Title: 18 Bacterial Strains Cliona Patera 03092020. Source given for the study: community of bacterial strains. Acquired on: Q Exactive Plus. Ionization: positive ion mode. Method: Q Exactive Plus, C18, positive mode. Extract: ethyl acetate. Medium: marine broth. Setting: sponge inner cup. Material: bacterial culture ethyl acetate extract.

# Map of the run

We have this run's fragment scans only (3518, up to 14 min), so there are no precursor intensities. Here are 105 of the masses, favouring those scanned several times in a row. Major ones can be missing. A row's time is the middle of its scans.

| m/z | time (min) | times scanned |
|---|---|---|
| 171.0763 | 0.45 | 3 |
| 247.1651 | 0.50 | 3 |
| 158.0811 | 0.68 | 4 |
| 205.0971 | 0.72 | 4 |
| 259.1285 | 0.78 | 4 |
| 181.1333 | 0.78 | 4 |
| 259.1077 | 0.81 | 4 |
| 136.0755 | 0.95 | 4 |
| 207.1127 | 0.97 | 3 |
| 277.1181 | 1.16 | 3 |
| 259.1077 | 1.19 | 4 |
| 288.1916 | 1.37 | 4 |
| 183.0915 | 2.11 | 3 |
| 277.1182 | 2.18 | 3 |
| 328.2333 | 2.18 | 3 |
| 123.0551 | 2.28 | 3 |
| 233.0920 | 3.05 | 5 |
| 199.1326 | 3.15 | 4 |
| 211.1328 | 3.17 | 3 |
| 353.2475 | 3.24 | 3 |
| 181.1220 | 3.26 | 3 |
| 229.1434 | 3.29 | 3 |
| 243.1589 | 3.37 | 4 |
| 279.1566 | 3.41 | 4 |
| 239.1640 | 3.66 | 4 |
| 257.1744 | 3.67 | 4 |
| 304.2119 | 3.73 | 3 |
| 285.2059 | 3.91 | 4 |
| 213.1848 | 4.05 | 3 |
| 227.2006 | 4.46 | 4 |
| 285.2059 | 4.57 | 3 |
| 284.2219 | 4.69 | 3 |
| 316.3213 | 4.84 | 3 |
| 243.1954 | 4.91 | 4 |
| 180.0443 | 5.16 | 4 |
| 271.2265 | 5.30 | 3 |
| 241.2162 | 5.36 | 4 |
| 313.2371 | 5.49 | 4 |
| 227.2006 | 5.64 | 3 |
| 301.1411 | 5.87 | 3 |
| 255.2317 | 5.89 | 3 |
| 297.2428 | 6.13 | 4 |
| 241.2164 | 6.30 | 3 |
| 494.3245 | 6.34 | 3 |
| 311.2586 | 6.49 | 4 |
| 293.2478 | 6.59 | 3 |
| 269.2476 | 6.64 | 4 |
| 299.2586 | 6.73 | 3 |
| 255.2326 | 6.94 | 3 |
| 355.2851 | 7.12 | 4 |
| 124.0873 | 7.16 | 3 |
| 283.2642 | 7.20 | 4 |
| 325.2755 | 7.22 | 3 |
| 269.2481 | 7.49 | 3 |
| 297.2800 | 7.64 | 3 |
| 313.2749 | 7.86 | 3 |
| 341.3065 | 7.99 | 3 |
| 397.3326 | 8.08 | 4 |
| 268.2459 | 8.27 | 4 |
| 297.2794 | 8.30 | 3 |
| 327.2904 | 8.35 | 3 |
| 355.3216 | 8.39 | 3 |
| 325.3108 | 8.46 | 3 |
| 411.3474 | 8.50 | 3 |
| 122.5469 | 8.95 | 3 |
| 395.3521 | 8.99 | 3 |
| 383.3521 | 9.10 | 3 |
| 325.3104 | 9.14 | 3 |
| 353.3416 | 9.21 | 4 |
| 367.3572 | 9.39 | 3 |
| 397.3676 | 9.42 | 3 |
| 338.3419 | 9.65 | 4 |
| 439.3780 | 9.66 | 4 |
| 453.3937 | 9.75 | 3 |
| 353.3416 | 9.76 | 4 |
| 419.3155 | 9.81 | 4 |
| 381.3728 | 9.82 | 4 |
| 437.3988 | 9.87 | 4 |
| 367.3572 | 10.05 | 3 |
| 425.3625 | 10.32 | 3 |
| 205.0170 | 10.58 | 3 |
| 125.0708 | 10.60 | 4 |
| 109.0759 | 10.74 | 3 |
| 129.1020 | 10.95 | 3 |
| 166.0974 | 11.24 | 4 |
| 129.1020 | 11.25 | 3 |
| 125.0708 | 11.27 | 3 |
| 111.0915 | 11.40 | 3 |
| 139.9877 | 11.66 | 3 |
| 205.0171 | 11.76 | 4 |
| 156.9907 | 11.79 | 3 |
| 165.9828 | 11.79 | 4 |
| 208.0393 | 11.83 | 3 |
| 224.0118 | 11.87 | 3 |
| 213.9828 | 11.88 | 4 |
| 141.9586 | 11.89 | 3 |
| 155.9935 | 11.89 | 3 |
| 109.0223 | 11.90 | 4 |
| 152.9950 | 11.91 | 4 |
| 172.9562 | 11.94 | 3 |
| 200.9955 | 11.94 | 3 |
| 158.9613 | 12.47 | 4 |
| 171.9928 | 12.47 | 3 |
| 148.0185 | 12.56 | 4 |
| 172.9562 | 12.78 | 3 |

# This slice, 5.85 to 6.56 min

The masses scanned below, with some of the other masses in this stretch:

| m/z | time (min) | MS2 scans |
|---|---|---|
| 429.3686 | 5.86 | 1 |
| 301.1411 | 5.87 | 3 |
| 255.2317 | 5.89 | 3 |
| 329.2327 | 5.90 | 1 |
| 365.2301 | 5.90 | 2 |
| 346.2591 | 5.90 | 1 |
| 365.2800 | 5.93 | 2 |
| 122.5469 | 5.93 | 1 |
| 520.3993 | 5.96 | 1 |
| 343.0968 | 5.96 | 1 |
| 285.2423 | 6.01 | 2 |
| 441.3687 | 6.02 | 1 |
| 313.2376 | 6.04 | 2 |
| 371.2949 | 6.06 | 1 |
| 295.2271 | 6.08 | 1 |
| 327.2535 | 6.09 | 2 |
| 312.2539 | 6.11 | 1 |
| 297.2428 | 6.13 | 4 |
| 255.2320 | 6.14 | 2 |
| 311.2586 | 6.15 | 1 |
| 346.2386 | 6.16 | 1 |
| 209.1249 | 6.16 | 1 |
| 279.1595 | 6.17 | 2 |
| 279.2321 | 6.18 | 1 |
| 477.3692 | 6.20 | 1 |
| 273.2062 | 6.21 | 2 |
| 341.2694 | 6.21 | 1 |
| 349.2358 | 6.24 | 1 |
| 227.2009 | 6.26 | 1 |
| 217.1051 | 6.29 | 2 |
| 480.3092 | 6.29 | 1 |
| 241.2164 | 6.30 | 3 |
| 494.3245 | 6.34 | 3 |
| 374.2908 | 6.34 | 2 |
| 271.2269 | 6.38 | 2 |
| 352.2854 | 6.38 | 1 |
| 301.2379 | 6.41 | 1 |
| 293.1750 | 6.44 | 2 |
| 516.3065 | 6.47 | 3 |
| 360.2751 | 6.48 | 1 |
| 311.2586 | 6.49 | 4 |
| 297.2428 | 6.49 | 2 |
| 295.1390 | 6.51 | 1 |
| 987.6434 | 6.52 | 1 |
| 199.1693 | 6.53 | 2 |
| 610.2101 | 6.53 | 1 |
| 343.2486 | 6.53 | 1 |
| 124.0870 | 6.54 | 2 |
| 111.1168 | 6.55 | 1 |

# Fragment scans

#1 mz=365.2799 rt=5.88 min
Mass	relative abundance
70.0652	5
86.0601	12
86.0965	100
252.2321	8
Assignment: The ion is C21H37N2O3+.
Assigned peaks:
- 252.2321 C16H30NO+
- 86.0965 C5H12N+
- 86.0601 C4H8NO+
- 70.0652 C4H8N+

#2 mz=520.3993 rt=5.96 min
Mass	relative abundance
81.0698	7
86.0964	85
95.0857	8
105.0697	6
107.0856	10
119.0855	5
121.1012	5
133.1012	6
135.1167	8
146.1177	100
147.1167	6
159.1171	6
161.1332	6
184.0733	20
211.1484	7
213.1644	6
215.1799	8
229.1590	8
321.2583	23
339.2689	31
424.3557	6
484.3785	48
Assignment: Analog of Leucine conjugated chenodeoxycholic acid (CC(C)CC(NC(=O)CCC(C)C1CCC2C3C(O)CC4CC(O)CCC4(C)C3CCC12C)C(=O)O); mass difference +14.0157, +CH2. (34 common, 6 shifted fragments) Likely C31H53NO5, observed as [M+H]+. Probably one more CH2 (methylated form or homolog); the site is not known.
Assigned peaks:
- 484.3785 C31H50NO3+ (2 H2O lost)
- 229.1590 C16H21O+
- 215.1799 C16H23+
- 213.1644 C16H21+
- 211.1484 C16H19+
- 161.1332 C12H17+
- 159.1171 C12H15+
- 147.1167 C11H15+
- 146.1177 C7H16NO2+
- 135.1167 C10H15+
- 133.1012 C10H13+
- 121.1012 C9H13+
- 119.0855 C9H11+
- 107.0856 C8H11+
- 105.0697 C8H9+
- 95.0857 C7H11+
- 86.0964 C5H12N+
- 81.0698 C6H9+

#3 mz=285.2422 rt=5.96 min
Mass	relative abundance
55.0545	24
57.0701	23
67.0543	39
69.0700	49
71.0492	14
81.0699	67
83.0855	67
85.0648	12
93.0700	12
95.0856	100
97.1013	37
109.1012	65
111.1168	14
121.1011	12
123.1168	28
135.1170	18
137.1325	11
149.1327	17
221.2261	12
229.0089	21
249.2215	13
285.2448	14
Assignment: The ion is C17H33O3+.
Assigned peaks:
- 285.2448 C17H33O3+ precursor
- 249.2215 C17H29O+ (2 H2O lost)
- 221.2261 C16H29+ (CH2O2 + H2O lost)
- 149.1327 C11H17+
- 137.1325 C10H17+
- 135.1170 C10H15+
- 123.1168 C9H15+
- 121.1011 C9H13+
- 111.1168 C8H15+
- 109.1012 C8H13+
- 97.1013 C7H13+
- 95.0856 C7H11+
- 93.0700 C7H9+
- 85.0648 C5H9O+
- 83.0855 C6H11+
- 81.0699 C6H9+
- 71.0492 C4H7O+
- 69.0700 C5H9+
- 67.0543 C5H7+
- 57.0701 C4H9+
- 55.0545 C4H7+

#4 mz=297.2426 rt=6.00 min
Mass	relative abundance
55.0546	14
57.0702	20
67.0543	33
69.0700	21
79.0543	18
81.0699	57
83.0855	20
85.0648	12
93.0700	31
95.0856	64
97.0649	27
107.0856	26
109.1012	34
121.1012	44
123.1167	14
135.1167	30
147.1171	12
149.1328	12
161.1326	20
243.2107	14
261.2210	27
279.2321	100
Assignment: The ion is C18H33O3+.
Assigned peaks:
- 279.2321 C18H31O2+ (H2O lost)
- 261.2210 C18H29O+ (2 H2O lost)
- 243.2107 C18H27+ (3 H2O lost)
- 161.1326 C12H17+
- 149.1328 C11H17+
- 147.1171 C11H15+
- 135.1167 C10H15+
- 123.1167 C9H15+
- 121.1012 C9H13+
- 109.1012 C8H13+
- 107.0856 C8H11+
- 97.0649 C6H9O+
- 95.0856 C7H11+
- 93.0700 C7H9+
- 85.0648 C5H9O+
- 83.0855 C6H11+
- 81.0699 C6H9+
- 79.0543 C6H7+
- 69.0700 C5H9+
- 67.0543 C5H7+
- 57.0702 C4H9+
- 55.0546 C4H7+

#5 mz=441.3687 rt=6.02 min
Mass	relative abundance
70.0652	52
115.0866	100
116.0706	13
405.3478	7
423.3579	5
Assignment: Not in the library, but it fragments like FA 17:1 amide of ornithine offset by +58.0419 = +C3H6O. (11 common, 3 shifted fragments) Ion C25H49N2O4+, neutral C25H48N2O4. The link is tentative.
Assigned peaks:
- 423.3579 C25H47N2O3+ (H2O lost)
- 405.3478 C25H45N2O2+ (2 H2O lost)
- 116.0706 C5H10NO2+
- 115.0866 C5H11N2O+
- 70.0652 C4H8N+

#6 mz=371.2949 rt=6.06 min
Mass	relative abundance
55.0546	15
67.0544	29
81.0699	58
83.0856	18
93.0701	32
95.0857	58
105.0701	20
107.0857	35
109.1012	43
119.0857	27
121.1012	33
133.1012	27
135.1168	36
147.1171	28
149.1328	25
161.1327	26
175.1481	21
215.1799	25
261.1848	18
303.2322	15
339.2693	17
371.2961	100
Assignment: The ion is C25H39O2+. Class: Steroids and steroid derivatives.
Assigned peaks:
- 371.2961 C25H39O2+ precursor
- 339.2693 C24H35O+ (CH4O lost)
- 303.2322 C20H31O2+ (C5H8 lost)
- 261.1848 C17H25O2+
- 215.1799 C16H23+
- 175.1481 C13H19+
- 161.1327 C12H17+
- 149.1328 C11H17+
- 147.1171 C11H15+
- 135.1168 C10H15+
- 133.1012 C10H13+
- 121.1012 C9H13+
- 119.0857 C9H11+
- 109.1012 C8H13+
- 107.0857 C8H11+
- 105.0701 C8H9+
- 95.0857 C7H11+
- 93.0701 C7H9+
- 83.0856 C6H11+
- 81.0699 C6H9+
- 67.0544 C5H7+
- 55.0546 C4H7+

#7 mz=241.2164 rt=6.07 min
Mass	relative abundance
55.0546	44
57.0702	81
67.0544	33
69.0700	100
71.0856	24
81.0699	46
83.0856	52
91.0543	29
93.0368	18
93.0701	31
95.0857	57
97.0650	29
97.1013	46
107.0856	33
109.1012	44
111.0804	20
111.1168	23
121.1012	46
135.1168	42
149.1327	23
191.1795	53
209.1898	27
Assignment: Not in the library, but it fragments like FA 14:1 offset by +14.0157 = +CH2. 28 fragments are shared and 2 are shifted. Likely C15H28O2, observed as [M+H]+. Most simply one more CH2 (methylated form or homolog), position undetermined. Treat the relationship as a lead only.
Assigned peaks:
- 209.1898 C14H25O+ (CH4O lost)
- 191.1795 C14H23+
- 121.1012 C9H13+
- 111.1168 C8H15+
- 111.0804 C7H11O+
- 109.1012 C8H13+
- 107.0856 C8H11+
- 97.1013 C7H13+
- 97.0650 C6H9O+
- 95.0857 C7H11+
- 93.0701 C7H9+
- 83.0856 C6H11+
- 81.0699 C6H9+
- 71.0856 C5H11+
- 69.0700 C5H9+
- 67.0544 C5H7+
- 57.0702 C4H9+
- 55.0546 C4H7+

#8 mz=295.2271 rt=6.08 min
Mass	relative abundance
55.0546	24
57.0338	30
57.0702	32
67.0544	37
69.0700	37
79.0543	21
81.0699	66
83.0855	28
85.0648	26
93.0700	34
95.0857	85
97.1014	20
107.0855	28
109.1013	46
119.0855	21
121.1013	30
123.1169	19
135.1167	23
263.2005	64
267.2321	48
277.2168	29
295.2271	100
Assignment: The ion is C18H31O3+.
Assigned peaks:
- 295.2271 C18H31O3+ precursor
- 277.2168 C18H29O2+ (H2O lost)
- 267.2321 C17H31O2+ (CO lost)
- 263.2005 C17H27O2+ (CH4O lost)
- 135.1167 C10H15+
- 123.1169 C9H15+
- 121.1013 C9H13+
- 119.0855 C9H11+
- 109.1013 C8H13+
- 107.0855 C8H11+
- 97.1014 C7H13+
- 95.0857 C7H11+
- 93.0700 C7H9+
- 85.0648 C5H9O+
- 83.0855 C6H11+
- 81.0699 C6H9+
- 79.0543 C6H7+
- 69.0700 C5H9+
- 67.0544 C5H7+
- 57.0702 C4H9+
- 57.0338 C3H5O+
- 55.0546 C4H7+

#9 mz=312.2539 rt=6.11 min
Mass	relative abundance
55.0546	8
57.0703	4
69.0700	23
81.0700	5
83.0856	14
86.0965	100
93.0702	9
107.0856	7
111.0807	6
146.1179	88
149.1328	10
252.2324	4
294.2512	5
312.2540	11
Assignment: Level 3: related to FA 11:1 amide of leucine, with +CH2 (+14.0157 Da). 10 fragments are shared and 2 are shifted. That gives C18H33NO3 ([M+H]+). Reads as one more CH2 (methylated form or homolog). The scaffold is a hypothesis.
Assigned peaks:
- 312.2540 C18H34NO3+ precursor
- 149.1328 C11H17+
- 146.1179 C7H16NO2+
- 111.0807 C7H11O+
- 107.0856 C8H11+
- 93.0702 C7H9+
- 86.0965 C5H12N+
- 83.0856 C6H11+
- 81.0700 C6H9+

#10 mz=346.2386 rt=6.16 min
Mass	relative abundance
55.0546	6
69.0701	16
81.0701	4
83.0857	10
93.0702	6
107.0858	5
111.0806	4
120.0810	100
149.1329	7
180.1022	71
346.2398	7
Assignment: The ion is C21H32NO3+.
Assigned peaks:
- 346.2398 C21H32NO3+ precursor
- 180.1022 C10H14NO2+
- 149.1329 C11H17+
- 120.0810 C8H10N+
- 111.0806 C7H11O+
- 107.0858 C8H11+
- 93.0702 C7H9+
- 83.0857 C6H11+
- 81.0701 C6H9+
- 69.0701 C5H9+
- 55.0546 C4H7+

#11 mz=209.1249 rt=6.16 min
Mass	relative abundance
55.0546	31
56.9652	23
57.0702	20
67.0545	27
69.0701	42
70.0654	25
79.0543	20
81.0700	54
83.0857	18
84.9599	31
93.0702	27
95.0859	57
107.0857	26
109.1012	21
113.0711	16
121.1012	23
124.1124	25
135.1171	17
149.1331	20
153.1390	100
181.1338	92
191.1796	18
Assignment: By mass alone: 153.1390 C9H17N2+, 149.1331 C11H17+, 135.1171 C10H15+, 124.1124 C8H14N+, 113.0711 C5H9N2O+, 109.1012 C8H13+, 95.0859 C7H11+, 83.0857 C6H11+, 81.0700 C6H9+, 70.0654 C4H8N+, 69.0701 C5H9+, 67.0545 C5H7+, 57.0702 C4H9+, 55.0546 C4H7+. No formula scored well. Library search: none.

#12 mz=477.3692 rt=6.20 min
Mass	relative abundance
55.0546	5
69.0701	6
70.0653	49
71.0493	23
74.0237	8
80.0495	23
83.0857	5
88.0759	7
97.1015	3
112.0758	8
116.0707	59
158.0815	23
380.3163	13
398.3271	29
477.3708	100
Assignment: Likely formula C28H49N2O4 ([M]+, ion C28H49N2O4+).
Structure candidates for C28H49N2O4 [M]+, most likely first:
- CCCCCCCCCCCCCCCC(O)CC(=O)NC(CCC[n+]1ccccc1)C(=O)O (in silico): 0.20
- other: 0.80
Assigned peaks:
- 477.3708 C28H49N2O4+ precursor
- 398.3271 C23H44NO4+ (C5H5N lost)
- 380.3163 C23H42NO3+ (C5H7NO lost)
- 158.0815 C7H12NO3+
- 116.0707 C5H10NO2+
- 112.0758 C6H10NO+
- 97.1015 C7H13+
- 88.0759 C4H10NO+
- 83.0857 C6H11+
- 80.0495 C5H6N+
- 74.0237 C2H4NO2+
- 71.0493 C4H7O+
- 70.0653 C4H8N+
- 69.0701 C5H9+
- 55.0546 C4H7+

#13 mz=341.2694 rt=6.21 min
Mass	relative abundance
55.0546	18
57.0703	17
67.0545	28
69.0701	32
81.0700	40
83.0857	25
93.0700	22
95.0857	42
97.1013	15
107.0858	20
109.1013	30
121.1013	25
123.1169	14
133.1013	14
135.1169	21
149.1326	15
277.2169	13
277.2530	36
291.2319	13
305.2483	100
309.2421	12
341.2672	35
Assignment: The ion is C20H37O4+.
Assigned peaks:
- 341.2672 C20H37O4+ precursor
- 309.2421 C19H33O3+ (CH4O lost)
- 305.2483 C20H33O2+ (2 H2O lost)
- 291.2319 C19H31O2+
- 277.2530 C19H33O+ (CH2O2 + H2O lost)
- 277.2169 C18H29O2+
- 149.1326 C11H17+
- 135.1169 C10H15+
- 133.1013 C10H13+
- 123.1169 C9H15+
- 121.1013 C9H13+
- 109.1013 C8H13+
- 107.0858 C8H11+
- 97.1013 C7H13+
- 95.0857 C7H11+
- 93.0700 C7H9+
- 83.0857 C6H11+
- 81.0700 C6H9+
- 69.0701 C5H9+
- 67.0545 C5H7+
- 57.0703 C4H9+
- 55.0546 C4H7+

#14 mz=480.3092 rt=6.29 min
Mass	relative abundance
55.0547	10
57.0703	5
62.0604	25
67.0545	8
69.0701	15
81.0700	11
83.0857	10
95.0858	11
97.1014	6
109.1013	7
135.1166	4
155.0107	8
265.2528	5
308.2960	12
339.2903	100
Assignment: Fragments are those of a lysophosphatidylethanolamine. Mass fits LPE 18:1, C23H46NO7P, as [M+H]+.
Assigned peaks:
- 339.2903 C21H39O3+
- 308.2960 C20H38NO+
- 265.2528 C18H33O+
- 155.0107 C3H8O5P+
- 135.1166 C10H15+
- 109.1013 C8H13+
- 97.1014 C7H13+
- 95.0858 C7H11+
- 83.0857 C6H11+
- 81.0700 C6H9+
- 69.0701 C5H9+
- 67.0545 C5H7+
- 62.0604 C2H8NO+
- 57.0703 C4H9+
- 55.0547 C4H7+

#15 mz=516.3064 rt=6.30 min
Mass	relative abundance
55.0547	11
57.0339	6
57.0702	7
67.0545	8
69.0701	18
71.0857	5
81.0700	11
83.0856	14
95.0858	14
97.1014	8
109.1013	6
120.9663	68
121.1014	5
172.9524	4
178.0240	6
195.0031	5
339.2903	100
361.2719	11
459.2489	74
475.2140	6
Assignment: Lipid LPE 19:1 (C24H48NO7P, [M+Na]+); chains and positions are not fixed.
Assigned peaks:
- 459.2489 C21H41NaO7P+ (C3H7N lost)
- 361.2719 C21H38NaO3+
- 339.2903 C21H39O3+
- 195.0031 C3H9NaO6P+
- 178.0240 C3H10NNaO4P+
- 121.1014 C9H13+
- 109.1013 C8H13+
- 97.1014 C7H13+
- 95.0858 C7H11+
- 83.0856 C6H11+
- 81.0700 C6H9+
- 71.0857 C5H11+
- 69.0701 C5H9+
- 67.0545 C5H7+
- 57.0702 C4H9+
- 57.0339 C3H5O+
- 55.0547 C4H7+

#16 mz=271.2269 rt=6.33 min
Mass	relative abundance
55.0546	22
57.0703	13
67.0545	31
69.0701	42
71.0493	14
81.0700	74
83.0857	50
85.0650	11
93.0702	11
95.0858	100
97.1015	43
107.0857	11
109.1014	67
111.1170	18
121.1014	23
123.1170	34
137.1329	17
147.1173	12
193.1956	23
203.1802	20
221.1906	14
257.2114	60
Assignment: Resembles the [M+H-H2O]+ spectrum of FA 18:1;O2 (m/z 297.2424); the precursor differs by -C2H2. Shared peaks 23, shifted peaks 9. Ion formula C16H31O3+. The link is tentative.
Assigned peaks:
- 147.1173 C11H15+
- 137.1329 C10H17+
- 123.1170 C9H15+
- 121.1014 C9H13+
- 111.1170 C8H15+
- 109.1014 C8H13+
- 107.0857 C8H11+
- 97.1015 C7H13+
- 95.0858 C7H11+
- 93.0702 C7H9+
- 85.0650 C5H9O+
- 83.0857 C6H11+
- 81.0700 C6H9+
- 71.0493 C4H7O+
- 69.0701 C5H9+
- 67.0545 C5H7+
- 57.0703 C4H9+
- 55.0546 C4H7+

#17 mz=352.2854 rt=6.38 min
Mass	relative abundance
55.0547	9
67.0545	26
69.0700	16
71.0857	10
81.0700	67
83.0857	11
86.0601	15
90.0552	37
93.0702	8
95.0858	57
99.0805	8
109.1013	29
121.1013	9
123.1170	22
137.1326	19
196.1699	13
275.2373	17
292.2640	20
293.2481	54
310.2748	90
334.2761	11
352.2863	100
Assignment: The ion is C21H38NO3+.
Assigned peaks:
- 352.2863 C21H38NO3+ precursor
- 310.2748 C19H36NO2+ (C2H2O lost)
- 293.2481 C19H33O2+ (C2H5NO lost)
- 292.2640 C19H34NO+ (C2H4O2 lost)
- 275.2373 C19H31O+ (C2H7NO2 lost)
- 196.1699 C12H22NO+
- 137.1326 C10H17+
- 123.1170 C9H15+
- 121.1013 C9H13+
- 109.1013 C8H13+
- 99.0805 C6H11O+
- 95.0858 C7H11+
- 93.0702 C7H9+
- 90.0552 C3H8NO2+
- 86.0601 C4H8NO+
- 83.0857 C6H11+
- 81.0700 C6H9+
- 71.0857 C5H11+
- 69.0700 C5H9+
- 67.0545 C5H7+
- 55.0547 C4H7+

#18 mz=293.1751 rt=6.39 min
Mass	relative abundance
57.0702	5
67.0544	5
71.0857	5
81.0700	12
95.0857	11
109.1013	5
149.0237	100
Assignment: Likely formula C17H24O4 ([M+H]+, ion C17H25O4+).
Assigned peaks:
- 149.0237 C8H5O3+
- 109.1013 C8H13+
- 95.0857 C7H11+
- 81.0700 C6H9+
- 71.0857 C5H11+
- 67.0544 C5H7+
- 57.0702 C4H9+

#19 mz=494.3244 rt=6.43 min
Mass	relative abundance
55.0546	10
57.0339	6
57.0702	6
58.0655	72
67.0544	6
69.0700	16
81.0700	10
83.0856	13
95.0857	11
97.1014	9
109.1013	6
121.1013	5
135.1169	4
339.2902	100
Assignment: Level 3: related to LPE 18:1, with +CH2 (+14.0157 Da). (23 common, 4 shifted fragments) So [M+H]+ of C24H48NO7P. The link is tentative.
Assigned peaks:
- 339.2902 C21H39O3+
- 135.1169 C10H15+
- 121.1013 C9H13+
- 109.1013 C8H13+
- 97.1014 C7H13+
- 95.0857 C7H11+
- 83.0856 C6H11+
- 81.0700 C6H9+
- 69.0700 C5H9+
- 67.0544 C5H7+
- 57.0702 C4H9+
- 57.0339 C3H5O+
- 55.0546 C4H7+

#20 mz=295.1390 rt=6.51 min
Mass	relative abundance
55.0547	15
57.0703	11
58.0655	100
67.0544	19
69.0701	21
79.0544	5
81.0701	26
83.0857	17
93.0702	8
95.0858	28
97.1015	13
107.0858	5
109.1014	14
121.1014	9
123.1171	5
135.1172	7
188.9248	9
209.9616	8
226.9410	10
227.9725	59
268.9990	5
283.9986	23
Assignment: By mass alone: 97.1015 C7H13+, 95.0858 C7H11+, 93.0702 C7H9+, 83.0857 C6H11+, 81.0701 C6H9+, 69.0701 C5H9+, 67.0544 C5H7+, 58.0655 C3H8N+, 57.0703 C4H9+, 55.0547 C4H7+. No formula scored well. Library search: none.

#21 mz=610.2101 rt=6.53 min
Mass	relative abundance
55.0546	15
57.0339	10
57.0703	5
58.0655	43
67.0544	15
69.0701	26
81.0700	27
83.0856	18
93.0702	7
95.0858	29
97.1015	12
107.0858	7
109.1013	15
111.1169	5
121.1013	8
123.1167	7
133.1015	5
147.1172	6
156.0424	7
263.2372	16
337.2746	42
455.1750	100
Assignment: By mass alone: 147.1172 C11H15+, 123.1167 C9H15+, 121.1013 C9H13+, 111.1169 C8H15+, 109.1013 C8H13+, 107.0858 C8H11+, 97.1015 C7H13+, 95.0858 C7H11+, 93.0702 C7H9+, 83.0856 C6H11+, 81.0700 C6H9+, 69.0701 C5H9+, 67.0544 C5H7+, 58.0655 C3H8N+, 57.0703 C4H9+, 57.0339 C3H5O+, 55.0546 C4H7+. Ranked ion formulas (unconfirmed): C21H41NO17P+ 0.21; C26H37NNaO14+ 0.11. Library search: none.

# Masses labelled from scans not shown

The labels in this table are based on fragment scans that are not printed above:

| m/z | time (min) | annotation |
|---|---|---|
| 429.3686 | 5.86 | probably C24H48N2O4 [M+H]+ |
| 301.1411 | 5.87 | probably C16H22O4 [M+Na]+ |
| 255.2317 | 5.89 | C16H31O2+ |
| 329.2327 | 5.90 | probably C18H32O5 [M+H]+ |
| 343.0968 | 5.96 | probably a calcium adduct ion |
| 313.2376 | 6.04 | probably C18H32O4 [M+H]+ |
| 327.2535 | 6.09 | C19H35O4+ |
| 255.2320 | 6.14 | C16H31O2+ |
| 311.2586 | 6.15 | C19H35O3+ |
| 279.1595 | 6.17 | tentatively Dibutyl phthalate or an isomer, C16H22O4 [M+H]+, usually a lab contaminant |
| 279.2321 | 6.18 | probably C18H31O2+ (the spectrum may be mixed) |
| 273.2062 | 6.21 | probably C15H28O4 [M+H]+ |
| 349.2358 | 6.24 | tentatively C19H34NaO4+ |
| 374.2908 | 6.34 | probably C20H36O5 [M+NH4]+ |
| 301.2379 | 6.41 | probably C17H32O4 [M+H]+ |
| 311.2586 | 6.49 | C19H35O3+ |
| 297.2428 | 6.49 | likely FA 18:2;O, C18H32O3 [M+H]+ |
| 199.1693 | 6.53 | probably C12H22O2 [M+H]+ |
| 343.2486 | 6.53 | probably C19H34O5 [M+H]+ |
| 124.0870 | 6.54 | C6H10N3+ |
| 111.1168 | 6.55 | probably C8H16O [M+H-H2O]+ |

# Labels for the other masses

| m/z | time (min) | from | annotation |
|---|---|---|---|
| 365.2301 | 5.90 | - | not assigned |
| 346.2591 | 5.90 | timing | probably [M+NH4]+ of the molecule that gives 329.2327 (C18H32O5) |
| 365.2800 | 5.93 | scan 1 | C21H37N2O3+ |
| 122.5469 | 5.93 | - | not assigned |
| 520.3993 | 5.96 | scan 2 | probably C31H53NO5 [M+H]+ |
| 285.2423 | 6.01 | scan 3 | C17H33O3+ |
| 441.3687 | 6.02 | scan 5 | C25H49N2O4+ |
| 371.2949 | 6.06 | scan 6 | C25H39O2+ |
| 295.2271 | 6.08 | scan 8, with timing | probably [M+H-H2O]+ of the molecule that gives 313.2376 (C18H32O4) |
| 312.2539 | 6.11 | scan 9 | probably C18H33NO3 [M+H]+ |
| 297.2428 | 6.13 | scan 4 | C18H33O3+ |
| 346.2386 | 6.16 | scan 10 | C21H32NO3+ |
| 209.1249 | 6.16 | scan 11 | not assigned |
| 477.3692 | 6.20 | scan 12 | probably C28H49N2O4 [M]+ |
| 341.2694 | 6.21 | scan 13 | C20H37O4+ |
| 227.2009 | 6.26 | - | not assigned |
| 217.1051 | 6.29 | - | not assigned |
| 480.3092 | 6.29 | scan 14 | LPE 18:1, C23H46NO7P [M+H]+ |
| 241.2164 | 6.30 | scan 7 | probably C15H28O2 [M+H]+ |
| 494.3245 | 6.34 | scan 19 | probably C24H48NO7P [M+H]+ |
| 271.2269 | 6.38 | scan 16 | C16H31O3+ |
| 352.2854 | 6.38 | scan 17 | C21H38NO3+ |
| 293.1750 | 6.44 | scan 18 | probably C17H24O4 [M+H]+ |
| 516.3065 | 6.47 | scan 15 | LPE 19:1, C24H48NO7P [M+Na]+ |
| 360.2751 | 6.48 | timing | probably [M+NH4]+ of the molecule that gives 343.2486 (C19H34O5) |
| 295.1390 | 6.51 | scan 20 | not assigned |
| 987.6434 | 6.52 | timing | probably [2M+H]+ of the molecule that gives 516.3065 (LPE 19:1) |
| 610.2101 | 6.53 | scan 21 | not assigned |

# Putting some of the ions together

- At 5.90 min, 2 masses probably come from one molecule, C18H32O5: 329.2327 [M+H]+ and 346.2591 [M+NH4]+.
- At 6.04 min, 2 masses probably come from one molecule, C18H32O4: 313.2376 [M+H]+ and 295.2271 [M+H-H2O]+.
- At 6.47 min, 2 masses probably come from one molecule, LPE 19:1 (C24H48NO7P): 516.3065 [M+Na]+ and 987.6434 [2M+H]+.
- At 6.53 min, 2 masses probably come from one molecule, C19H34O5: 343.2486 [M+H]+ and 360.2751 [M+NH4]+.